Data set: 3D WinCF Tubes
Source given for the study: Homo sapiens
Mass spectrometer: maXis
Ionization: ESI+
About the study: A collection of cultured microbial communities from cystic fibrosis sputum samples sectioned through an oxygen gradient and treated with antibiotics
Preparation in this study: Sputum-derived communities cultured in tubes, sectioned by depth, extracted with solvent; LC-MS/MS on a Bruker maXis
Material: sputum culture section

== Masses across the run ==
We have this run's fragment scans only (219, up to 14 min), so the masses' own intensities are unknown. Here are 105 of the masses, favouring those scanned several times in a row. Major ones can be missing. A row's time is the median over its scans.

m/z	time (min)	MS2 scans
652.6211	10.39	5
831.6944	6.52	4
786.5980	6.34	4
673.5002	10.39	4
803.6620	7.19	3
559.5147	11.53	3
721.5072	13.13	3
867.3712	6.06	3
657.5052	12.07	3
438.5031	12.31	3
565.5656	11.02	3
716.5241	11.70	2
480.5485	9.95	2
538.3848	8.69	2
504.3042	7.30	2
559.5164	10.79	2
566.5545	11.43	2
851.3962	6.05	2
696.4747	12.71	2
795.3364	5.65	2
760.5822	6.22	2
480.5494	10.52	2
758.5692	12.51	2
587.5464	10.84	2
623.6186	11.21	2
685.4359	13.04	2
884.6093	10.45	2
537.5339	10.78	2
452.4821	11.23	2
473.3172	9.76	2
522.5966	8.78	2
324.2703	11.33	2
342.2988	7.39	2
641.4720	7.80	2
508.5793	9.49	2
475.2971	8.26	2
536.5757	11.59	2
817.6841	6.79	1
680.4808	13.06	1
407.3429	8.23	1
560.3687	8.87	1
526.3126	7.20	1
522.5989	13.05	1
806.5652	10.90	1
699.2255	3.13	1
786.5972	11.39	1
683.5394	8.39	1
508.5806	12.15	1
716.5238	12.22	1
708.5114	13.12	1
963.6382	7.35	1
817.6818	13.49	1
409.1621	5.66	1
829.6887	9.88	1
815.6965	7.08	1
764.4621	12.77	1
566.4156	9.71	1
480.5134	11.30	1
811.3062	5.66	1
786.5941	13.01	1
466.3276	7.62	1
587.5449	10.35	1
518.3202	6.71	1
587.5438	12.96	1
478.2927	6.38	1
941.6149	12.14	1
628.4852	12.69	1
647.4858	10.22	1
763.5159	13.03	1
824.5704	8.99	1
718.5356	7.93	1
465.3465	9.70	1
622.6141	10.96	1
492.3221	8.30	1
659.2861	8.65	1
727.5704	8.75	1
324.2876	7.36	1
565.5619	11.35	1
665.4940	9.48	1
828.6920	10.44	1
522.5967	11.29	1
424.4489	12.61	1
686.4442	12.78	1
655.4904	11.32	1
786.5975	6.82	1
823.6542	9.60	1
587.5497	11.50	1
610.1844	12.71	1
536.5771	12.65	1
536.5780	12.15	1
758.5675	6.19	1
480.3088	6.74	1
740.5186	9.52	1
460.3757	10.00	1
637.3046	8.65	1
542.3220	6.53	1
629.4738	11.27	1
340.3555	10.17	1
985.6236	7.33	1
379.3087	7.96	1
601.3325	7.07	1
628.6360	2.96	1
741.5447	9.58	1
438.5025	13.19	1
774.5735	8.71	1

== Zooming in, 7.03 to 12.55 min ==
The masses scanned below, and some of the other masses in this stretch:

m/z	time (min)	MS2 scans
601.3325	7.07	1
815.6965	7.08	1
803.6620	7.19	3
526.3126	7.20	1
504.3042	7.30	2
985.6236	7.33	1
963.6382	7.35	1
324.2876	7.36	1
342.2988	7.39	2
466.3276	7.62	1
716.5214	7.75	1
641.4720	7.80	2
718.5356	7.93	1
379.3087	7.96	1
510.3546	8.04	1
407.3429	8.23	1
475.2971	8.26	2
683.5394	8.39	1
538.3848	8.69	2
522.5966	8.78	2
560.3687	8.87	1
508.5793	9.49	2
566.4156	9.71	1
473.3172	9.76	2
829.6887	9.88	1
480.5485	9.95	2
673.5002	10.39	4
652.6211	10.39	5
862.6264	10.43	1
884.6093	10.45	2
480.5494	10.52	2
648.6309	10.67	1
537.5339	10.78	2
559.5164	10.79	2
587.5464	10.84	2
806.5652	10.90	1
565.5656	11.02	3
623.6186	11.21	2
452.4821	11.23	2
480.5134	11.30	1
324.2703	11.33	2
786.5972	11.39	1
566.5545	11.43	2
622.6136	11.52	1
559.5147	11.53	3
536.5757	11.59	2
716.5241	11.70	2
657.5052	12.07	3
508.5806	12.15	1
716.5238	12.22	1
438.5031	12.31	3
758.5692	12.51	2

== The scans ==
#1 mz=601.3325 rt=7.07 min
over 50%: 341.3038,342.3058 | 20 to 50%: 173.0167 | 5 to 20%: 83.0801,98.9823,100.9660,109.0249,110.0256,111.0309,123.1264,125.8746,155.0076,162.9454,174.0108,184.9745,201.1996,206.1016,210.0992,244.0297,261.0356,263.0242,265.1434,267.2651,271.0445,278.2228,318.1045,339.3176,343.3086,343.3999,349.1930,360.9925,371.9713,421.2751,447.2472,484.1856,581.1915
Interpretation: Tentatively the lipid LPI 18:0 (C27H53O12P, [M+H]+). Estimated probability 0.64.
Peaks: m/z 421.2751 C21H41O8+ (C6H13O4P lost); m/z 341.3038 C21H41O3+; m/z 271.0445 C11H11O8+; m/z 267.2651 C18H35O+; m/z 265.1434 C15H21O4+; m/z 261.0356 C6H14O9P+

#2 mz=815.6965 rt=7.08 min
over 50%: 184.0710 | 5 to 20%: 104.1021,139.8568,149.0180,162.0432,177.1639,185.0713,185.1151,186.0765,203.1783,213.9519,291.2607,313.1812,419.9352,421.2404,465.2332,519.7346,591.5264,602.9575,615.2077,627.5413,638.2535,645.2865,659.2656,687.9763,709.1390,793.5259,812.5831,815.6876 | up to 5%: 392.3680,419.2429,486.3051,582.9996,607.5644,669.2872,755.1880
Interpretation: Fragments are those of a sphingomyelin. Mass fits SM 42:1;O2, C47H95N2O6P, as [M+H]+.
Peaks: m/z 815.6876 precursor; m/z 291.2607 C15H35N2O3+; m/z 203.1783 C15H23+; m/z 185.1151 C10H17O3+; m/z 177.1639 C13H21+

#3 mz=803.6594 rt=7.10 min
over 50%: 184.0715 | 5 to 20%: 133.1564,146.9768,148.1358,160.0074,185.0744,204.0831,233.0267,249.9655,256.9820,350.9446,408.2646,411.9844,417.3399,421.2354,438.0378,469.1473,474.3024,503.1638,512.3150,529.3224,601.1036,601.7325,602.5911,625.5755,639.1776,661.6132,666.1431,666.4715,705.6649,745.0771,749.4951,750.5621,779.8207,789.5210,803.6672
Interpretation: Tentative composition C45H92N2O7P+.
Peaks: m/z 803.6672 precursor; m/z 705.6649 C41H90N2O4P+ (C4H2O3 lost)

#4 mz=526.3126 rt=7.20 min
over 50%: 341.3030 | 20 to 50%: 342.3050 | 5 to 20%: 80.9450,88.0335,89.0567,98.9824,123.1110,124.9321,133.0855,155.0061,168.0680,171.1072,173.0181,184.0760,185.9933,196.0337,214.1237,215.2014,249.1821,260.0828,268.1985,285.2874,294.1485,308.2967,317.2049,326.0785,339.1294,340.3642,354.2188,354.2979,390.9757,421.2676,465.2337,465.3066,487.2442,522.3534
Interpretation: Tentatively the lipid LPS 18:0 (C24H48NO9P, [M+H]+).

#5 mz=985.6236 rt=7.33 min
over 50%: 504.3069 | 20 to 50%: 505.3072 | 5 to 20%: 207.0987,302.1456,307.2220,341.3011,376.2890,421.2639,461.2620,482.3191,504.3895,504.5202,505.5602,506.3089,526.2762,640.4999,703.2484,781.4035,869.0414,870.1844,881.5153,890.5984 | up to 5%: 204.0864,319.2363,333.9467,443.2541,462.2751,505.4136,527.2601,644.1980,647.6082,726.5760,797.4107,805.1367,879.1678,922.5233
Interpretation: Tentative composition C46H96N2NaO14P2+. A better scan would help confirm this. Estimated probability 0.76.
Peaks: m/z 341.3011 C21H41O3+; m/z 204.0864 C8H14NO5+

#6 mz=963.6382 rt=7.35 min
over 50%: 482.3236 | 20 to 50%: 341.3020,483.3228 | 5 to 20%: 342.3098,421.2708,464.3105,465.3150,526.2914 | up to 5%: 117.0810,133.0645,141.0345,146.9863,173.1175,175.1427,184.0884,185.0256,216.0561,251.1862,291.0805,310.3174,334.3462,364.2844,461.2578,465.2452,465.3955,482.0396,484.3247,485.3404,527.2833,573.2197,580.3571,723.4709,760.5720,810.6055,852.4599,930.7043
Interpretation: Tentative composition C46H97N2O14P2+. A better scan would help confirm this. Estimated probability 0.69.
Peaks: m/z 580.3571 C28H55NO9P+; m/z 364.2844 C22H38NO3+; m/z 341.3020 C21H41O3+

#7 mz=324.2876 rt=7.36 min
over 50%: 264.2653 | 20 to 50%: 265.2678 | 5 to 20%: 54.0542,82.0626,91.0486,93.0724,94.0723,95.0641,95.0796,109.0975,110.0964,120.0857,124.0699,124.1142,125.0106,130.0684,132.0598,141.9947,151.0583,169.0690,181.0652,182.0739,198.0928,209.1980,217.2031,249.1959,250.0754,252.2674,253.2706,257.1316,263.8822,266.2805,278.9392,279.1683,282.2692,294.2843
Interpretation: Tentative composition C20H38NO2+. Some main peaks are unassigned, so the spectrum may be mixed.

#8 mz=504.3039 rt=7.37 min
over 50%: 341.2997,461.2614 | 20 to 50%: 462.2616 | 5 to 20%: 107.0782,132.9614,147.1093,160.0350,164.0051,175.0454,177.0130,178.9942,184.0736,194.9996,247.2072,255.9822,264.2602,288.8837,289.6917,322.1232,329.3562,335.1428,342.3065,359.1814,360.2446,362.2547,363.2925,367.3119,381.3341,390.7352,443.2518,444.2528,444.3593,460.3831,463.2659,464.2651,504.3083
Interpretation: The ion is C23H48NNaO7P+. Estimated probability 0.93.
Peaks: m/z 504.3083 precursor; m/z 462.2616 C20H42NNaO7P+ (C3H6 lost); m/z 461.2614 C21H43NaO7P+ (C2H5N lost); m/z 443.2518 C21H41NaO6P+ (C2H7NO lost); m/z 381.3341 C22H46NaO3+ (CH2NO4P lost)

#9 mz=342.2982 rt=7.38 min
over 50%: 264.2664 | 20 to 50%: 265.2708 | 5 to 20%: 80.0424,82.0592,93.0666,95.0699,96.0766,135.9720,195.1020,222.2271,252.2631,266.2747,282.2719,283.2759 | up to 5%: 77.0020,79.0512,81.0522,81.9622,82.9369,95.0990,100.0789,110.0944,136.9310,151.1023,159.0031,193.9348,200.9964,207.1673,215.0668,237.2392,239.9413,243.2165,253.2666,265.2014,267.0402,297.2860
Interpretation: Tentative composition C20H40NO3+. Estimated probability 0.81.
Peaks: m/z 264.2664 C18H34N+ (C2H6O3 lost)

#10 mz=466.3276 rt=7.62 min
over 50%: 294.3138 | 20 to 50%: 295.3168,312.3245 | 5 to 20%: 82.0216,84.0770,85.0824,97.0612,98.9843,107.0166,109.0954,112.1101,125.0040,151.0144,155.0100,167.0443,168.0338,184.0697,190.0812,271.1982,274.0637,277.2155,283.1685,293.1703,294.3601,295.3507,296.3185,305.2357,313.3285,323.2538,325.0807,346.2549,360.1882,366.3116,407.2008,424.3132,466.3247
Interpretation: Tentatively the lipid LPE O-18:1 (C23H48NO6P, [M+H]+). Estimated probability 0.57.
Peaks: m/z 466.3247 precursor; m/z 366.3116 C19H45NO3P+ (C4H4O3 lost); m/z 312.3245 C20H42NO+ (C3H7O5P lost); m/z 294.3138 C20H40N+ (C3H9O6P lost); m/z 155.0100 C3H8O5P+; m/z 151.0144 C4H8O4P+; m/z 98.9843 H4O4P+

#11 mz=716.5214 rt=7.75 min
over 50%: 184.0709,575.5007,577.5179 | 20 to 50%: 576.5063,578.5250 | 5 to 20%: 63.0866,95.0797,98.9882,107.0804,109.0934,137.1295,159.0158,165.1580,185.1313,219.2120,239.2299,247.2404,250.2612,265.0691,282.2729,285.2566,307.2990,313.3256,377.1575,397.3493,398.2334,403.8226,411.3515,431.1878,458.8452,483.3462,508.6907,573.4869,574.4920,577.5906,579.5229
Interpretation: The ion is C39H75NO8P+. Estimated probability 0.98. Likely class: Glycerophospholipids.
Peaks: m/z 577.5179 C37H69O4+ (C2H6NO4P lost); m/z 575.5007 C37H67O4+ (C2H8NO4P lost); m/z 574.4920 C33H69NO4P+ (C6H6O4 lost); m/z 573.4869 C37H65O4+; m/z 307.2990 C21H39O+; m/z 285.2566 C21H33+; m/z 247.2404 C18H31+; m/z 185.1313 C14H17+

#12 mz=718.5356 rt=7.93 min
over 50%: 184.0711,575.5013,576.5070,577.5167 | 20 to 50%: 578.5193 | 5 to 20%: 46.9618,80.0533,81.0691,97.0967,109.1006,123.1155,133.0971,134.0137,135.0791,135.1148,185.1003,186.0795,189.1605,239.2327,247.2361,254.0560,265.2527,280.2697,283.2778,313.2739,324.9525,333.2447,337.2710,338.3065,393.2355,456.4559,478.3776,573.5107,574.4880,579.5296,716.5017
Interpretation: The ion is C39H77NO8P+. Estimated probability 0.99. Likely class: Glycerophospholipids.
Peaks: m/z 577.5167 C37H69O4+ (C2H8NO4P lost); m/z 576.5070 C33H71NO4P+ (C6H6O4 lost); m/z 575.5013 C37H67O4+; m/z 456.4559 C32H58N+; m/z 338.3065 C21H40NO2+; m/z 337.2710 C21H37O3+; m/z 313.2739 C19H37O3+; m/z 265.2527 C18H33O+; m/z 254.0560 C11H13NO4P+; m/z 135.0791 C9H11O+; m/z 123.1155 C9H15+; m/z 109.1006 C8H13+; m/z 81.0691 C6H9+

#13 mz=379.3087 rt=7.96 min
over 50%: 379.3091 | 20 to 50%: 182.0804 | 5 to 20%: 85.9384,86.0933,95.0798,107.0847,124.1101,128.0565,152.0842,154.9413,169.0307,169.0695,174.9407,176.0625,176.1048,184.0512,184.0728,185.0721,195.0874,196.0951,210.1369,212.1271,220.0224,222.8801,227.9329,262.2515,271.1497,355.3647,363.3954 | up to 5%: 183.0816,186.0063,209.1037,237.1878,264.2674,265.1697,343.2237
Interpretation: Tentative composition C24H40N2Na+. A better scan would help confirm this.

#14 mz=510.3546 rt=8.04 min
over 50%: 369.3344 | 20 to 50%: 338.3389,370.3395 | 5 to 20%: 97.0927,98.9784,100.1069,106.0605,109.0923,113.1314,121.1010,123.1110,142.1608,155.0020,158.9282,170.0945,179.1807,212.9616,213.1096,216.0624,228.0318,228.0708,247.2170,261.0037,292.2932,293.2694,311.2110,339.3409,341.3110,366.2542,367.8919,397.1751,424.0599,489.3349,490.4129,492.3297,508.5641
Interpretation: Tentative composition C25H53NO7P+. Estimated probability 0.81. Likely class: Glycerophospholipids.
Peaks: m/z 369.3344 C23H45O3+ (C2H8NO4P lost); m/z 338.3389 C22H44NO+ (C3H9O6P lost); m/z 216.0624 C5H15NO6P+; m/z 213.1096 C11H17O4+; m/z 121.1010 C9H13+; m/z 113.1314 C8H17+

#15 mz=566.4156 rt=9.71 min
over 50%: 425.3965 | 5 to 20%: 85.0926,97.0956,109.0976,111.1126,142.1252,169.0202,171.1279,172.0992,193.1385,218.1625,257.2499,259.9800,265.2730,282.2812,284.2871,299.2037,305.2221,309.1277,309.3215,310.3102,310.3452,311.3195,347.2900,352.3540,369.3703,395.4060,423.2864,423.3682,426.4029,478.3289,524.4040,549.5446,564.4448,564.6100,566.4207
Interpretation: Lipid: LPE 24:0 (C29H60NO7P, [M+H]+).
Peaks: m/z 566.4207 precursor; m/z 524.4040 C27H59NO6P+ (C2H2O lost); m/z 478.3289 C24H49NO6P+ (C5H12O lost); m/z 425.3965 C27H53O3+ (C2H8NO4P lost); m/z 423.2864 C21H44O6P+ (C8H17NO lost); m/z 369.3703 C24H49O2+ (C5H12NO5P lost); m/z 352.3540 C23H46NO+; m/z 310.3452 C21H44N+; m/z 310.3102 C20H40NO+; m/z 305.2221 C16H34O3P+

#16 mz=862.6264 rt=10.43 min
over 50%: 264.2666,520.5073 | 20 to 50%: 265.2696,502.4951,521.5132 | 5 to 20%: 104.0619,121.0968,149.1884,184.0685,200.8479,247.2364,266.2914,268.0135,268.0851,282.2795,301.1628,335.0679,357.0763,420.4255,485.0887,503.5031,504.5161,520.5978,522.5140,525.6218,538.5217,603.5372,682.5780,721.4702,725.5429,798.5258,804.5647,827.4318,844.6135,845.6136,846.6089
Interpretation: Level 3: C46H87NO13 | [M+H]+ | Hex2Cer 18:1;O2/16:0 or isomer.
Peaks: m/z 844.6135 C46H86NO12+ (H2O lost); m/z 538.5217 C34H68NO3+; m/z 520.5073 C34H66NO2+; m/z 504.5161 C34H66NO+; m/z 502.4951 C34H64NO+; m/z 282.2795 C18H36NO+; m/z 264.2666 C18H34N+

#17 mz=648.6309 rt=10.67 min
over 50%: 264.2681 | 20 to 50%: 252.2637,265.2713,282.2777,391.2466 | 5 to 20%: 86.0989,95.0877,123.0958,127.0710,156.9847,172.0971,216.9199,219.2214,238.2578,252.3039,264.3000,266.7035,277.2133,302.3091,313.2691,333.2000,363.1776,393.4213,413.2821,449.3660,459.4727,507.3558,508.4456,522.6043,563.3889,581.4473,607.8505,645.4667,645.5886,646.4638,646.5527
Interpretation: Lipid: Cer 18:1;O2/24:1 (C42H81NO3, [M+H]+). Double-bond positions are not determined.
Peaks: m/z 282.2777 C18H36NO+; m/z 277.2133 C18H29O2+; m/z 264.2681 C18H34N+; m/z 172.0971 C8H14NO3+

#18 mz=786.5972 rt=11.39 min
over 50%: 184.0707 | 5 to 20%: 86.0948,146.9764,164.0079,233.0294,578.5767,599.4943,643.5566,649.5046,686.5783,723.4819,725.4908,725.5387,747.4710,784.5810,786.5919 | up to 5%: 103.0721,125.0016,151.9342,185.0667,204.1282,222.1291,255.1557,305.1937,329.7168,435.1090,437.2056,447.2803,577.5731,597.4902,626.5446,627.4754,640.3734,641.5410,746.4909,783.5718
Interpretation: The ion is C44H85NO8P+. Estimated probability 0.92.
Peaks: m/z 786.5919 precursor; m/z 686.5783 C40H81NO5P+ (C4H4O3 lost); m/z 86.0948 C5H12N+

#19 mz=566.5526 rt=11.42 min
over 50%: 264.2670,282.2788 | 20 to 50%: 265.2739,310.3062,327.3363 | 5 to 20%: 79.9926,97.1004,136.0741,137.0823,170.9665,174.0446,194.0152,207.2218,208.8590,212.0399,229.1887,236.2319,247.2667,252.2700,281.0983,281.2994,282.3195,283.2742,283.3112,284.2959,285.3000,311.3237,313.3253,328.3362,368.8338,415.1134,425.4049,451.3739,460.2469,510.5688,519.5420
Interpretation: [M+H]+ of Cer 18:1;O2/18:0, C36H71NO3 (rule-based lipid annotation).
Peaks: m/z 284.2959 C18H38NO+; m/z 282.2788 C18H36NO+; m/z 264.2670 C18H34N+; m/z 136.0741 C8H10NO+; m/z 97.1004 C7H13+

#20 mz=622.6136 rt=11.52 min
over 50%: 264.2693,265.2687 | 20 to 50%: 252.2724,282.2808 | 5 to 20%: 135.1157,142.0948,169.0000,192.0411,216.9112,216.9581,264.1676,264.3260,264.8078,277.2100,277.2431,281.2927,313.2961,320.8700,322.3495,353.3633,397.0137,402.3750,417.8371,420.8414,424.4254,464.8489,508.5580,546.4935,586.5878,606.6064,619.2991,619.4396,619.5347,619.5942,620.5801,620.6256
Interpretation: [M+H]+ of Cer 18:1;O2/22:0, C40H79NO3 (rule-based lipid annotation).
Peaks: m/z 586.5878 C40H76NO+ (2 H2O lost); m/z 264.2693 C18H34N+; m/z 135.1157 C10H15+

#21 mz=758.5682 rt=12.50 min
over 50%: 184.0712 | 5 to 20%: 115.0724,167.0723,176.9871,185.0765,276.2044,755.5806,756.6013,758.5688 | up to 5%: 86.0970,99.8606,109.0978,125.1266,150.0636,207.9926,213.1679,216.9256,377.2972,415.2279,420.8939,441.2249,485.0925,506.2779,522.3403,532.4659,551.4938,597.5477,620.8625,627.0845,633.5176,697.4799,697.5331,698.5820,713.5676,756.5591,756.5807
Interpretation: phosphatidylcholine; PC 34:2; C42H80NO8P; [M+H]+.
Peaks: m/z 758.5688 precursor; m/z 633.5176 C36H74O6P+ (C6H7NO2 lost); m/z 86.0970 C5H12N+

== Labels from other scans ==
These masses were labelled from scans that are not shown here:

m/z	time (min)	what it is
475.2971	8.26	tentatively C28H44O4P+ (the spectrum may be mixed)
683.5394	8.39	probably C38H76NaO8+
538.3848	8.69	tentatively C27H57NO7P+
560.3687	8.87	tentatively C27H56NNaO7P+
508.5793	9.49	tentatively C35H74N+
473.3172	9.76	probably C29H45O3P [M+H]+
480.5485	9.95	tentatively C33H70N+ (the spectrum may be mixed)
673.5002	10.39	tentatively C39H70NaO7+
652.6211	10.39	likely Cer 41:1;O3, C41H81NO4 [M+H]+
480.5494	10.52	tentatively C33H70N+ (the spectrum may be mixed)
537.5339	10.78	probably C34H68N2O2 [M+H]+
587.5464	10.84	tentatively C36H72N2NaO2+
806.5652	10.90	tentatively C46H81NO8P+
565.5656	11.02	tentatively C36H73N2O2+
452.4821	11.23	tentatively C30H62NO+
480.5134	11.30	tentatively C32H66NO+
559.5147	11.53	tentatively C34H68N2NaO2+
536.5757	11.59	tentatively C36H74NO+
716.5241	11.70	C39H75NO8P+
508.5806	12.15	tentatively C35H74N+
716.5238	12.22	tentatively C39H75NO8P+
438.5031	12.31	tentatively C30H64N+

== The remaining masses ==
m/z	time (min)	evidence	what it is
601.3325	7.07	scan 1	tentatively LPI 18:0, C27H53O12P [M+H]+
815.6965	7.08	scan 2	SM 42:1;O2, C47H95N2O6P [M+H]+
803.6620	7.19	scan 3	tentatively C45H92N2O7P+
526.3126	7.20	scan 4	tentatively LPS 18:0, C24H48NO9P [M+H]+
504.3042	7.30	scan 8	C23H48NNaO7P+
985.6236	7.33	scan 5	tentatively C46H96N2NaO14P2+
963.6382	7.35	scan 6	tentatively C46H97N2O14P2+
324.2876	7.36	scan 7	tentatively C20H38NO2+ (the spectrum may be mixed)
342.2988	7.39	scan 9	tentatively C20H40NO3+
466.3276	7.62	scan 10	tentatively LPE O-18:1, C23H48NO6P [M+H]+
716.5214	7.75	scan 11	C39H75NO8P+
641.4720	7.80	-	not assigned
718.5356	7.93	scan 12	C39H77NO8P+
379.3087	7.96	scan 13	tentatively C24H40N2Na+
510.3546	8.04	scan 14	tentatively C25H53NO7P+
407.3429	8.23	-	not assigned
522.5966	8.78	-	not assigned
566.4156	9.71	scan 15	LPE 24:0, C29H60NO7P [M+H]+
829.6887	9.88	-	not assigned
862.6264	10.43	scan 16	tentatively Hex2Cer 18:1;O2/16:0 or an isomer, C46H87NO13 [M+H]+
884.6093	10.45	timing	probably [M+Na]+ of the molecule that gives 862.6264 (tentatively Hex2Cer 18:1;O2/16:0 or an isomer)
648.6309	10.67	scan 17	Cer 18:1;O2/24:1, C42H81NO3 [M+H]+
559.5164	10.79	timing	probably [M+Na]+ of the molecule that gives 537.5339 (C34H68N2O2)
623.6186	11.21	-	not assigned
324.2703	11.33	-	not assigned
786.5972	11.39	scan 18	C44H85NO8P+
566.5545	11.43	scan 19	Cer 18:1;O2/18:0, C36H71NO3 [M+H]+
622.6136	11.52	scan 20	Cer 18:1;O2/22:0, C40H79NO3 [M+H]+
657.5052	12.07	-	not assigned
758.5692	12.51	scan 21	PC 34:2, C42H80NO8P [M+H]+

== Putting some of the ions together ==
- At 10.43 min, 2 masses probably come from one molecule, tentatively Hex2Cer 18:1;O2/16:0 or an isomer (C46H87NO13): 862.6264 [M+H]+ and 884.6093 [M+Na]+.
- At 10.78 min, 2 masses probably come from one molecule, C34H68N2O2: 537.5339 [M+H]+ and 559.5164 [M+Na]+.